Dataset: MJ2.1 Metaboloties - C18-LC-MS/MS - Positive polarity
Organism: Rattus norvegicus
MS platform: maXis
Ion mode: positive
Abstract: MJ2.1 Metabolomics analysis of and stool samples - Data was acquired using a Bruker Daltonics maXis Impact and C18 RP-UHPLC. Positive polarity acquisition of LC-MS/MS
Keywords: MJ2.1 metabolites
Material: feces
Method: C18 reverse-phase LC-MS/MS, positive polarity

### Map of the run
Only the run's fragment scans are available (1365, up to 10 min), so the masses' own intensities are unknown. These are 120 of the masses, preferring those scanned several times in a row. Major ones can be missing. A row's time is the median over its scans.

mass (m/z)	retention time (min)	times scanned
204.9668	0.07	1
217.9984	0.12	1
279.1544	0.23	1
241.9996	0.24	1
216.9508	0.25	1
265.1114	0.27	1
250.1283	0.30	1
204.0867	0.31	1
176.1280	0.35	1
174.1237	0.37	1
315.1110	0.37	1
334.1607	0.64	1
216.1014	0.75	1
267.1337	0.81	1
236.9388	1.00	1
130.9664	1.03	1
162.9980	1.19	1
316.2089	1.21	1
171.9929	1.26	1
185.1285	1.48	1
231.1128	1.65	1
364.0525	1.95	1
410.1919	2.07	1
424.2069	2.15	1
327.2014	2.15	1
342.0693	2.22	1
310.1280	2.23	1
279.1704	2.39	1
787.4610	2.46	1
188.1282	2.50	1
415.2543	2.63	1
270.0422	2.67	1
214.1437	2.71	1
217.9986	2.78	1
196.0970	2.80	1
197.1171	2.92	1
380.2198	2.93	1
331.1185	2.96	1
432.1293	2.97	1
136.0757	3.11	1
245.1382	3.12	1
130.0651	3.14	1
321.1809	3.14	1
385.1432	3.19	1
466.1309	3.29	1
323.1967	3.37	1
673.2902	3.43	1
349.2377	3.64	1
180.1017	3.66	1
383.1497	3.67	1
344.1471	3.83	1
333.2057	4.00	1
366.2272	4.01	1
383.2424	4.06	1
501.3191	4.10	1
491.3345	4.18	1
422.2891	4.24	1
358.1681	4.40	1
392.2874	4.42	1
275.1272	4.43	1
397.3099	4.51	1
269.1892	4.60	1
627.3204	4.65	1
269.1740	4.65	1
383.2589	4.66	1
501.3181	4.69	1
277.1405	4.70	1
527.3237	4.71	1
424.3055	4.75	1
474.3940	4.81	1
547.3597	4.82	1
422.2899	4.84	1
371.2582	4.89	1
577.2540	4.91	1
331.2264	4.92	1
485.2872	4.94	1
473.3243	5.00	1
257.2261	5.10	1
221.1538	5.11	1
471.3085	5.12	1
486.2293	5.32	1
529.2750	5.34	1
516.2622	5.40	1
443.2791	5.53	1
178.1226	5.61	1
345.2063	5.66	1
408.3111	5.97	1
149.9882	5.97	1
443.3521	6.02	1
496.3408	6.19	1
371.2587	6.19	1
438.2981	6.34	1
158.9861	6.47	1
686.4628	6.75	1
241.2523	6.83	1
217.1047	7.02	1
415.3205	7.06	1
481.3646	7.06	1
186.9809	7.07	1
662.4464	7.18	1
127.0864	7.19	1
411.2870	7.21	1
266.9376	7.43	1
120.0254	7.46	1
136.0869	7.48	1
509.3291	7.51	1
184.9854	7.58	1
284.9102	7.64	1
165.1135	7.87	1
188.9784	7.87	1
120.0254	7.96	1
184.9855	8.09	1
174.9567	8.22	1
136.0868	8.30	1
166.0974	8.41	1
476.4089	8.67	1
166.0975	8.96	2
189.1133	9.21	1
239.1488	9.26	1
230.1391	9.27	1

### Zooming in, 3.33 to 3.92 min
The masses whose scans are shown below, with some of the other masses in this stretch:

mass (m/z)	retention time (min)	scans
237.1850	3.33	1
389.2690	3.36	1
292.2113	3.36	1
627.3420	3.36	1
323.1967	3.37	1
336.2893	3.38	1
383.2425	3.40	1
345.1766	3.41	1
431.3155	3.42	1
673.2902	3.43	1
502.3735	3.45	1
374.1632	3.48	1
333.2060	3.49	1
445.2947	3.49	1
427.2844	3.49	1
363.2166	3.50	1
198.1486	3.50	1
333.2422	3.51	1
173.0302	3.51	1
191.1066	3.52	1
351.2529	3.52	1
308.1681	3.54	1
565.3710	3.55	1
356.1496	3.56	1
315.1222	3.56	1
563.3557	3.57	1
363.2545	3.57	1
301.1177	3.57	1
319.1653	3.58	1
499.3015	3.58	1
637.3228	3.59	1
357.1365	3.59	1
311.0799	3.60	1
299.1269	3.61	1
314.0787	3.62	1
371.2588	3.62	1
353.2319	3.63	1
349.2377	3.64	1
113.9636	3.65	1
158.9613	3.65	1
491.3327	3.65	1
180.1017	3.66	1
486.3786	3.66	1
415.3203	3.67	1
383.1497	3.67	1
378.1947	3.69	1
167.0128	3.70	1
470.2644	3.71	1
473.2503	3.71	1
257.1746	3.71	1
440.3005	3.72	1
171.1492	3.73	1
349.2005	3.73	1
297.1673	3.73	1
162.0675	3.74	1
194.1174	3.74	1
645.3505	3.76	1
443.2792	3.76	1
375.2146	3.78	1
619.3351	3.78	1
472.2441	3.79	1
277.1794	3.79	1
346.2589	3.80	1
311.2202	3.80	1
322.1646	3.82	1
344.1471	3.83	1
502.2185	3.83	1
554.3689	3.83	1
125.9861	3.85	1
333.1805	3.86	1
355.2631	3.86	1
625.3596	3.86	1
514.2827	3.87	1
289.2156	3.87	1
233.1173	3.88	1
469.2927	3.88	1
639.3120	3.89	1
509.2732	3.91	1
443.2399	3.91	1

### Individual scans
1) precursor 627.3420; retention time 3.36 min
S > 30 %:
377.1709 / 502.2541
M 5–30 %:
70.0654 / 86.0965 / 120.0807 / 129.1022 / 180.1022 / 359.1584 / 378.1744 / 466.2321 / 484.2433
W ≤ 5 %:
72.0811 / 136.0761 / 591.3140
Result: Ion formula probably C33H47N4O8+. This scan alone may not settle the call.

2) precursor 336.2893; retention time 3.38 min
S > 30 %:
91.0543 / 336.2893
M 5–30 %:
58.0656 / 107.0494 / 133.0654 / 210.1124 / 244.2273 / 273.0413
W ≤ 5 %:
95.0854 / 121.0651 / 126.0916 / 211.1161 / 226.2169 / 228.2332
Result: Ion C21H38NO2+, likely [M]+ of C21H38NO2; structure open. Likely class: Benzene and substituted derivatives.
Possible structures for C21H38NO2 [M]+ (probability):
C[N+](C)(CCCCCCCCCCC(O)CO)Cc1ccccc1 (in silico) (0.19)
none of these (0.81)

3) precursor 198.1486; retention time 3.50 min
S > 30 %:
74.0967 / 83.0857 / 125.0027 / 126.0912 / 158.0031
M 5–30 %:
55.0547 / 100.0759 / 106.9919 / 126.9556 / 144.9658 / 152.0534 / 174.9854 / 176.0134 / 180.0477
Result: The ion is C11H20NO2+. Another ion of the same compound would help confirm this. Much of the strong signal is not assigned to this ion.

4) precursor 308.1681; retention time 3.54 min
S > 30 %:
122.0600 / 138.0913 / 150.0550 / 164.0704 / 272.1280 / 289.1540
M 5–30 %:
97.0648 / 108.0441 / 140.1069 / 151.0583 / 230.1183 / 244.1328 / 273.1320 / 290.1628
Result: No confident formula. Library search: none.

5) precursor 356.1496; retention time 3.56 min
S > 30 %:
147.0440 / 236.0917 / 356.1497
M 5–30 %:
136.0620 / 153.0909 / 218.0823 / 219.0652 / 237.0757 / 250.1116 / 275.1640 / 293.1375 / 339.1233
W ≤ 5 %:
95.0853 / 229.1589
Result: Losses from the precursor: NH3 to 339.1233. [M+H]+ of C20H21NO5; best candidate, uncertain: O=C1CC(c2ccc(O)cc2)Oc2cc(O)c(C3CCCCN3)c(O)c21. Likely class: Flavonoids.
Possible structures for C20H21NO5 [M+H]+ (probability):
O=C1CC(c2ccc(O)cc2)Oc2cc(O)c(C3CCCCN3)c(O)c21 (0.63)
none of these (0.37)

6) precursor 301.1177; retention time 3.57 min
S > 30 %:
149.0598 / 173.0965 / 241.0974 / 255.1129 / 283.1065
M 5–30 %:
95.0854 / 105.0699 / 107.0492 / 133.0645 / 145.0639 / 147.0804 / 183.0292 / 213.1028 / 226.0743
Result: Ion formula probably C16H17N2O4+.

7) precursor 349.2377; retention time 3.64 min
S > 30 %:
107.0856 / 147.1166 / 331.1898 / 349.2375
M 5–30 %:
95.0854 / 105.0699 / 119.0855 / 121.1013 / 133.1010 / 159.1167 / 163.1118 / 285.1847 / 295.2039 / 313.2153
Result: [M+H]+ of C21H32O4; a weak lead is Alfadolone, CC12CC(=O)C3C(CCC4CC(O)CCC43C)C1CCC2C(=O)CO or something close to it.
Possible structures for C21H32O4 [M+H]+ (probability):
Alfadolone, CC12CC(=O)C3C(CCC4CC(O)CCC43C)C1CCC2C(=O)CO (0.32)
CC1(O)CCC2C(CCC3C2C(=O)CC2(C)C(C(=O)CO)CCC32)C1 (0.07)
CC12CC(=O)C3C(CCC4CC(O)CCC43C)C1CCC2CC(=O)O (0.07)
CC(=O)C1CCC2C3CCC4CC(O)C(O)CC4(C)C3C(=O)CC12C (0.05)
none of these (0.49)

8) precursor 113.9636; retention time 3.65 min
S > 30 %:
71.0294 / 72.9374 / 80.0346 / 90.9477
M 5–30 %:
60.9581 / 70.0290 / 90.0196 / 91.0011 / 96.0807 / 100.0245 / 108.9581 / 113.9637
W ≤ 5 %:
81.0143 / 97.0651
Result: Probably not a sample metabolite as such: iron adduct ion, FeC2H4NO+. This scan alone may not settle the call.

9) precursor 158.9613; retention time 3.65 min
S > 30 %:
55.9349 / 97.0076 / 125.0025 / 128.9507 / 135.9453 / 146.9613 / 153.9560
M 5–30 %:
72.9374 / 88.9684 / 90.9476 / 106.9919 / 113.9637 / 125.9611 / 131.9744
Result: Reads as salt cluster ion.

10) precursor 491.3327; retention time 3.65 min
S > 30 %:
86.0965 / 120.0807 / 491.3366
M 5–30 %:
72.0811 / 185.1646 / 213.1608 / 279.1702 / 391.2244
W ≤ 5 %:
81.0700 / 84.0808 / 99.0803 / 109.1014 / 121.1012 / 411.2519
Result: Small ions: 121.1012 C9H13+, 120.0807 C8H10N+, 86.0965 C5H12N+, 84.0808 C5H10N+, 72.0811 C4H10N+. No confident formula. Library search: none.

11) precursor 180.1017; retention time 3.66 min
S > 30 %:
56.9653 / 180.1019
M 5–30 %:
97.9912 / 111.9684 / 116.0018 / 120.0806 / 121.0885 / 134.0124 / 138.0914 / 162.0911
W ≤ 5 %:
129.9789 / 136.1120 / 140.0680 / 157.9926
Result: Losses from the precursor: H2O to 162.0911, C2H2O to 138.0914, C2H4O2 to 120.0806. The ion is C10H14NO2+.

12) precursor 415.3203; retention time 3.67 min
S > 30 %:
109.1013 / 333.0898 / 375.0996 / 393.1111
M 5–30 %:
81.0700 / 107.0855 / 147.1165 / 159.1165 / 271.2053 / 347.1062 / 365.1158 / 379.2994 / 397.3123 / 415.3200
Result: Losses from the precursor: 2 H2O to 379.2994. The ion is C27H43O3+.

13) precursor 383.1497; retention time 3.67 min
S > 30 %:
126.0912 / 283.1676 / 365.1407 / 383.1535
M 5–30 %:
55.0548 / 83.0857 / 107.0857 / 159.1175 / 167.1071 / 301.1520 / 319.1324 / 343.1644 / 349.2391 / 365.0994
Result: Losses from the precursor: H2O to 365.1407. Small ions: 159.1175 C12H15+, 107.0857 C8H11+, 83.0857 C6H11+, 55.0548 C4H7+. No confident formula. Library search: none.

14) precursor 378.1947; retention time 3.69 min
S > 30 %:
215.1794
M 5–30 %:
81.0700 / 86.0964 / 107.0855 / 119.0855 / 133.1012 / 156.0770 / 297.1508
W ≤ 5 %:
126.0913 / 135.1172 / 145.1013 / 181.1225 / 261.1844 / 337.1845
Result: Small ions: 133.1012 C10H13+, 119.0855 C9H11+, 107.0855 C8H11+, 86.0964 C5H12N+, 81.0700 C6H9+. No confident formula. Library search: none.

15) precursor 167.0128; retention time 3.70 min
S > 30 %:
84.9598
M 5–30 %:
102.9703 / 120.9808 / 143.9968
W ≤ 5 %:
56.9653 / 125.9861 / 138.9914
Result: Reads as inorganic or metal-containing ion.

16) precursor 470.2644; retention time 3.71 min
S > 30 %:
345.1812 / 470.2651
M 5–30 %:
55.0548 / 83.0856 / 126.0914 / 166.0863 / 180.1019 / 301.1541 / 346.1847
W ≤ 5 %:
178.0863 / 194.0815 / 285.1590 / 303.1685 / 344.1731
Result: Ion formula probably C26H36N3O5+. Possibly formed in the source.

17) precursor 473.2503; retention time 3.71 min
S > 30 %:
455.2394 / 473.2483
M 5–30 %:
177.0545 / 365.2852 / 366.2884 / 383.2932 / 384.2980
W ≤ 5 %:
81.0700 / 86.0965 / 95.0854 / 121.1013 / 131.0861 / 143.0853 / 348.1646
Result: Losses from the precursor: H2O to 455.2394. Small ions: 143.0853 C11H11+, 121.1013 C9H13+, 95.0854 C7H11+, 86.0965 C5H12N+, 81.0700 C6H9+. No confident formula. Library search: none.

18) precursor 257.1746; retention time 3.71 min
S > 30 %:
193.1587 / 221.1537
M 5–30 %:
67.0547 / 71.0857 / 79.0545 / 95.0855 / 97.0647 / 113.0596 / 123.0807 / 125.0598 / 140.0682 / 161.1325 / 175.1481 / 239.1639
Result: The ion is C14H25O4+.

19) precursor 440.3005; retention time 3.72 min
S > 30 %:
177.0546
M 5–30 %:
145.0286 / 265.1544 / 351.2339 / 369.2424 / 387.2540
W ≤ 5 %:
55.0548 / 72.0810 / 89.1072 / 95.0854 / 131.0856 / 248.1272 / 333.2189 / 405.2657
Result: Ion C24H42NO6+, likely [M+NH4]+ of C24H38O6; structure open. Likely class: Steroids and steroid derivatives. This scan alone may not settle the call.

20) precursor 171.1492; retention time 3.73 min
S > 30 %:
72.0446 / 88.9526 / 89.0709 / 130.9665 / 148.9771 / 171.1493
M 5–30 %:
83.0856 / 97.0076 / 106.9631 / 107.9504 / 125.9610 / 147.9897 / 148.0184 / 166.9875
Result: Ion formula probably C9H19N2O+. Much of the strong signal is not assigned to this ion.

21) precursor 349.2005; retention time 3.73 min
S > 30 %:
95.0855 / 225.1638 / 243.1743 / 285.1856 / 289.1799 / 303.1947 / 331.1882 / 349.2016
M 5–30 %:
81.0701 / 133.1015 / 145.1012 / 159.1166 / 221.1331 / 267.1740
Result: Losses from the precursor: CH2O2 to 303.1947, C2H4O2 to 289.1799, CH2O2 + H2O to 285.1856. Ion C20H29O5+, likely [M+H]+ of C20H28O5; structure open.
Possible structures for C20H28O5 [M+H]+ (probability):
CC(=O)OC1CCC2(C)C(C1)CC1OC3OC(=O)C4(C)CCC2C1C34 (0.05)
Gibberellin A53, C=C1CC23CC1(O)CCC2C1(C)CCCC(C)(C(=O)O)C1C3C(=O)O (0.05)
none of these (0.90)

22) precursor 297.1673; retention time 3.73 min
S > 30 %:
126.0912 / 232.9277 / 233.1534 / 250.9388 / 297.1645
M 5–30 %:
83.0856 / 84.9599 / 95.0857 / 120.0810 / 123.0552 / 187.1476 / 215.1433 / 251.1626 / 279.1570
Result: Losses from the precursor: H2O to 279.1570, CH2O2 to 251.1626. Small ions: 120.0810 C8H10N+, 95.0857 C7H11+, 83.0856 C6H11+. No confident formula. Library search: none.

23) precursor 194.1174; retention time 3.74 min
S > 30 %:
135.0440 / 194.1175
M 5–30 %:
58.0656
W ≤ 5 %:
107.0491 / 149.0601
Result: Losses from the precursor: C3H9N to 135.0440. [M]+ of C11H16NO2; best candidate, uncertain: (4-carboxyphenyl)methyl-trimethylazanium, C[N+](C)(C)Cc1ccc(C(=O)O)cc1.
Possible structures for C11H16NO2 [M]+ (probability):
(4-carboxyphenyl)methyl-trimethylazanium, C[N+](C)(C)Cc1ccc(C(=O)O)cc1 (0.58)
(3-carboxyphenyl)methyl-trimethylazanium, C[N+](C)(C)Cc1cccc(C(=O)O)c1 (0.06)
none of these (0.36)

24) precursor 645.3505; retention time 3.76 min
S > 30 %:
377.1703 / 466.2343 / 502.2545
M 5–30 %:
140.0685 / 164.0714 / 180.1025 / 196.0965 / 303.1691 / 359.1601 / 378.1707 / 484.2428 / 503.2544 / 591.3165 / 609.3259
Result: Ion C33H49N4O9+, likely [M+H]+ of C33H48N4O9; structure open.

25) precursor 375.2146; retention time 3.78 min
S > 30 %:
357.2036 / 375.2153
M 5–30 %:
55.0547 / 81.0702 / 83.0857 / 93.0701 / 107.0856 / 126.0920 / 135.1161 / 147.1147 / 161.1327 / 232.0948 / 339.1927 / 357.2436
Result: Losses from the precursor: H2O to 357.2036. Ion C20H32NaO5+, likely [M+Na]+ of C20H32O5; structure open.
Possible structures for C20H32O5 [M+Na]+ (probability):
PGI2, CCCCCC(O)C=CC1C(O)CC2OC(=CCCCC(=O)O)CC21 (0.13)
PGD2 (LMFA03010004), CCCCCC(O)C=CC1C(=O)CC(O)C1CC=CCCCC(=O)O (0.06)
Prostaglandin H2, CCCCCC(O)C=CC1C2CC(OO2)C1CC=CCCCC(=O)O (0.04)
Prostaglandin E2, CCCCCC(O)C=CC1C(O)CC(=O)C1CC=CCCCC(=O)O (0.03)
none of these (0.74)

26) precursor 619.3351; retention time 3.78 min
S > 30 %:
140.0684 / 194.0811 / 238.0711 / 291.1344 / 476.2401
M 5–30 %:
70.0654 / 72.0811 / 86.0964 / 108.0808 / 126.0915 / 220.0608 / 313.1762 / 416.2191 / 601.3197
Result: Small ions: 126.0915 C7H12NO+, 108.0808 C7H10N+, 86.0964 C5H12N+, 72.0811 C4H10N+, 70.0654 C4H8N+. No confident formula. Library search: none.

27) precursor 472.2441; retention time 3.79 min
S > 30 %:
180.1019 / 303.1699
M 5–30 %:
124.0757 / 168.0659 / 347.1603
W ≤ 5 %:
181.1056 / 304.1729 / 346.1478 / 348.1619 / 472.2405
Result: Ion formula probably C25H34N3O6+. Another ion of the same compound would help confirm this.

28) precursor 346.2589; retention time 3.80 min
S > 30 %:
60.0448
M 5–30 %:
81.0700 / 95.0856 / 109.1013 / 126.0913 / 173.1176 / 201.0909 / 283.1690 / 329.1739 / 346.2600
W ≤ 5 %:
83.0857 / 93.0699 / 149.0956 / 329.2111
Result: The ion is C18H36NO5+.

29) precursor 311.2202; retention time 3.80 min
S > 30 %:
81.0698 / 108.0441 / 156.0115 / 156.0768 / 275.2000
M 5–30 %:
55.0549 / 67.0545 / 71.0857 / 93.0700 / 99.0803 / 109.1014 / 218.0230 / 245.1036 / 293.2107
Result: Losses from the precursor: H2O to 293.2107, 2 H2O to 275.2000. Small ions: 93.0700 C7H9+, 81.0698 C6H9+, 71.0857 C5H11+, 67.0545 C5H7+, 55.0549 C4H7+. No confident formula. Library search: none.

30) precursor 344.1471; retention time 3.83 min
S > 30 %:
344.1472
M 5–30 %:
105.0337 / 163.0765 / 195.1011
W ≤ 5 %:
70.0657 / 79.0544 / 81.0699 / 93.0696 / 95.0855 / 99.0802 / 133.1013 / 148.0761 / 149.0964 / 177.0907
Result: The ion is C17H23NNaO5+. Another ion of the same compound would help confirm this.

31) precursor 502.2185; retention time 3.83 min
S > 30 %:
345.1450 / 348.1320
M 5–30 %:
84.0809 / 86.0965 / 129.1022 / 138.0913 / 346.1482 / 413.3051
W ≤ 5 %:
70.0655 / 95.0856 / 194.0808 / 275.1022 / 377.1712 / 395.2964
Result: Small ions: 86.0965 C5H12N+, 84.0809 C5H10N+. Candidate ion formulas, none certain: C25H32N3O8+ 0.10. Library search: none.

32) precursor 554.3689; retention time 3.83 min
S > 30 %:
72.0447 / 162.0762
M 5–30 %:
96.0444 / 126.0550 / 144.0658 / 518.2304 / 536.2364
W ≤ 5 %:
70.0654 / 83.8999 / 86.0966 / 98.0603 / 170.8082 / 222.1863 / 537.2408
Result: Ion C30H52NO8+, likely [M+H]+ of C30H51NO8; structure open. Likely class: Steroids and steroid derivatives.

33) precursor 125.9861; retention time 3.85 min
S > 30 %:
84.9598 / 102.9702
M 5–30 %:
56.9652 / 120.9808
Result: Probably not a sample metabolite as such: calcium adduct ion, CaC3H4NO2+.

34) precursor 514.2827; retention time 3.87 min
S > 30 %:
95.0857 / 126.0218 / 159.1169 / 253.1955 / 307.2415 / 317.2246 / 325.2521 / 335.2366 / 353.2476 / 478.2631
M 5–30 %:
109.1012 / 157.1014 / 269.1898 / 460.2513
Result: Ion C26H44NO7S+, likely [M+H]+ of C26H43NO7S; structure open. Likely class: Steroids and steroid derivatives.
Possible structures for C26H43NO7S [M+H]+ (probability):
CC(=CCC(=O)NCCS(=O)(=O)O)C1CCC2C3C(O)C(O)C4CC(O)CCC4(C)C3CCC12C (in silico) (0.20)
CC(C=CC(=O)NCCS(=O)(=O)O)C1CCC2C3C(O)CC4CC(O)CCC4(C)C3CC(O)C12C (in silico) (0.03)
none of these (0.77)

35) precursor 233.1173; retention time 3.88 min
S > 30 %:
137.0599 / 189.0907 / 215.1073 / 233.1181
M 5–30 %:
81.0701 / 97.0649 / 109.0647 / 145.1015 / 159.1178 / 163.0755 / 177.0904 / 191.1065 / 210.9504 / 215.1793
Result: The ion is C14H17O3+.

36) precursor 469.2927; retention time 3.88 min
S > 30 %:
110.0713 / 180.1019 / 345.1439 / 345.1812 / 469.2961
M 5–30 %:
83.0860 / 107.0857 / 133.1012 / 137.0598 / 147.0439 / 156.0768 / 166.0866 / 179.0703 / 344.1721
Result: Small ions: 133.1012 C10H13+, 107.0857 C8H11+, 83.0860 C6H11+. No confident formula. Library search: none.

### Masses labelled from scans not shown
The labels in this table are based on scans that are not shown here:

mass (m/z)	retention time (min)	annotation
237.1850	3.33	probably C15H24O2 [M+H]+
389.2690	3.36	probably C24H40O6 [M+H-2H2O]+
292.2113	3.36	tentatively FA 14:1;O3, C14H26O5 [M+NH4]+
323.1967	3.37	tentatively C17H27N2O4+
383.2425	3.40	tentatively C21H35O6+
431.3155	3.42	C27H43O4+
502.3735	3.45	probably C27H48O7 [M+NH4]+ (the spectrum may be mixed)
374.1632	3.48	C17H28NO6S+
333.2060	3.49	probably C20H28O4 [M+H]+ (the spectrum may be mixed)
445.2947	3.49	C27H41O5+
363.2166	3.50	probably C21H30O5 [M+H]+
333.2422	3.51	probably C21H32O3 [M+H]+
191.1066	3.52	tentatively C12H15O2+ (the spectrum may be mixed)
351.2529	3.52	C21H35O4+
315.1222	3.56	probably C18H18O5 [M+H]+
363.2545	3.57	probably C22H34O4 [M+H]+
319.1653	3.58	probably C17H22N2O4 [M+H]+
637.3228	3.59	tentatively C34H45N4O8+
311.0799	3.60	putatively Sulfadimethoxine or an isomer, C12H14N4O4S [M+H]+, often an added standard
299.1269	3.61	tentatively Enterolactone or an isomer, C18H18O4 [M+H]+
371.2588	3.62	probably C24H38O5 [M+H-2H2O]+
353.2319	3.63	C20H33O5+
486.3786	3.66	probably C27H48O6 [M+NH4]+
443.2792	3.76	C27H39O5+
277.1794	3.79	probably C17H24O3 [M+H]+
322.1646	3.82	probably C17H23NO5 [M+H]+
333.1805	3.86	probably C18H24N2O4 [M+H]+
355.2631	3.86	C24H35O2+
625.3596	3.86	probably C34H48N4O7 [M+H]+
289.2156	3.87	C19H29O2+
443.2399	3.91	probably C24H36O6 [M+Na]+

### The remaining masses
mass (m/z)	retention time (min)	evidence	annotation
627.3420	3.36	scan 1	tentatively C33H47N4O8+
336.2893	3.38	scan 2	probably C21H38NO2 [M]+
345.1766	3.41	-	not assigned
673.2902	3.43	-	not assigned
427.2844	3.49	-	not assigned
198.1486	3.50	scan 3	probably C11H20NO2+ (the spectrum may be mixed)
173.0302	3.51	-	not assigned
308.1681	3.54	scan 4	not assigned
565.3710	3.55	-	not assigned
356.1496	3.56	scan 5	tentatively O=C1CC(c2ccc(O)cc2)Oc2cc(O)c(C3CCCCN3)c(O)c21, C20H21NO5 [M+H]+
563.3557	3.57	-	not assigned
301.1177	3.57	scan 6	tentatively C16H17N2O4+
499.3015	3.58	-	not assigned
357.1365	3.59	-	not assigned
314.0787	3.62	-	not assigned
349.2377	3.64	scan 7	tentatively Alfadolone or an isomer, C21H32O4 [M+H]+
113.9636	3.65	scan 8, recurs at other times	probably an iron adduct ion (perhaps background, or a peak's tail)
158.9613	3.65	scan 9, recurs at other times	probably a salt cluster ion (perhaps background, or a peak's tail)
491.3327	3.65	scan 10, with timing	probably [M+Na]+ of the molecule that gives 486.3786 (C27H48O6)
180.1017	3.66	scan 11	probably C10H14NO2+
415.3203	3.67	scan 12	probably C27H43O3+
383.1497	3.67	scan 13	not assigned
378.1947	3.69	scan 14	not assigned
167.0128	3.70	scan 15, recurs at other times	probably an inorganic or metal-containing ion (perhaps background, or a peak's tail)
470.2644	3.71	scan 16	tentatively C26H36N3O5+
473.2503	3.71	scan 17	not assigned
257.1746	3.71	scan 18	C14H25O4+
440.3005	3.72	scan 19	probably C24H38O6 [M+NH4]+
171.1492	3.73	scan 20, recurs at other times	tentatively C9H19N2O+ (the spectrum may be mixed) (perhaps background, or a peak's tail)
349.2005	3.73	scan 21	probably C20H28O5 [M+H]+
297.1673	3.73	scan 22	not assigned
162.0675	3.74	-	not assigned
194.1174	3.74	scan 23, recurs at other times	tentatively (4-carboxyphenyl)methyl-trimethylazanium, C11H16NO2 [M]+, usually a lab contaminant (perhaps background, or a peak's tail)
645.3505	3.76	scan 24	probably C33H48N4O9 [M+H]+
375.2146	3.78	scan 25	probably C20H32O5 [M+Na]+
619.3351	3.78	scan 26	not assigned
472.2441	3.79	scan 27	tentatively C25H34N3O6+
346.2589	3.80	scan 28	C18H36NO5+
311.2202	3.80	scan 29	not assigned
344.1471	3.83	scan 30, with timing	probably [M+Na]+ of the molecule that gives 322.1646 (C17H23NO5)
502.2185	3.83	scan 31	not assigned
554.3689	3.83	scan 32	probably C30H51NO8 [M+H]+
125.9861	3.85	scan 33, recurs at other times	probably a calcium adduct ion (perhaps background, or a peak's tail)
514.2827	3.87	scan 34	probably C26H43NO7S [M+H]+
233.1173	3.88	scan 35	C14H17O3+
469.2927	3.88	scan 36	not assigned
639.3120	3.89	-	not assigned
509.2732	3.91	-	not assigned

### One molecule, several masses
- At 3.66 min, 2 masses probably come from one molecule, C27H48O6: 486.3786 [M+NH4]+ and 491.3327 [M+Na]+.
- At 3.82 min, 2 masses probably come from one molecule, C17H23NO5: 322.1646 [M+H]+ and 344.1471 [M+Na]+.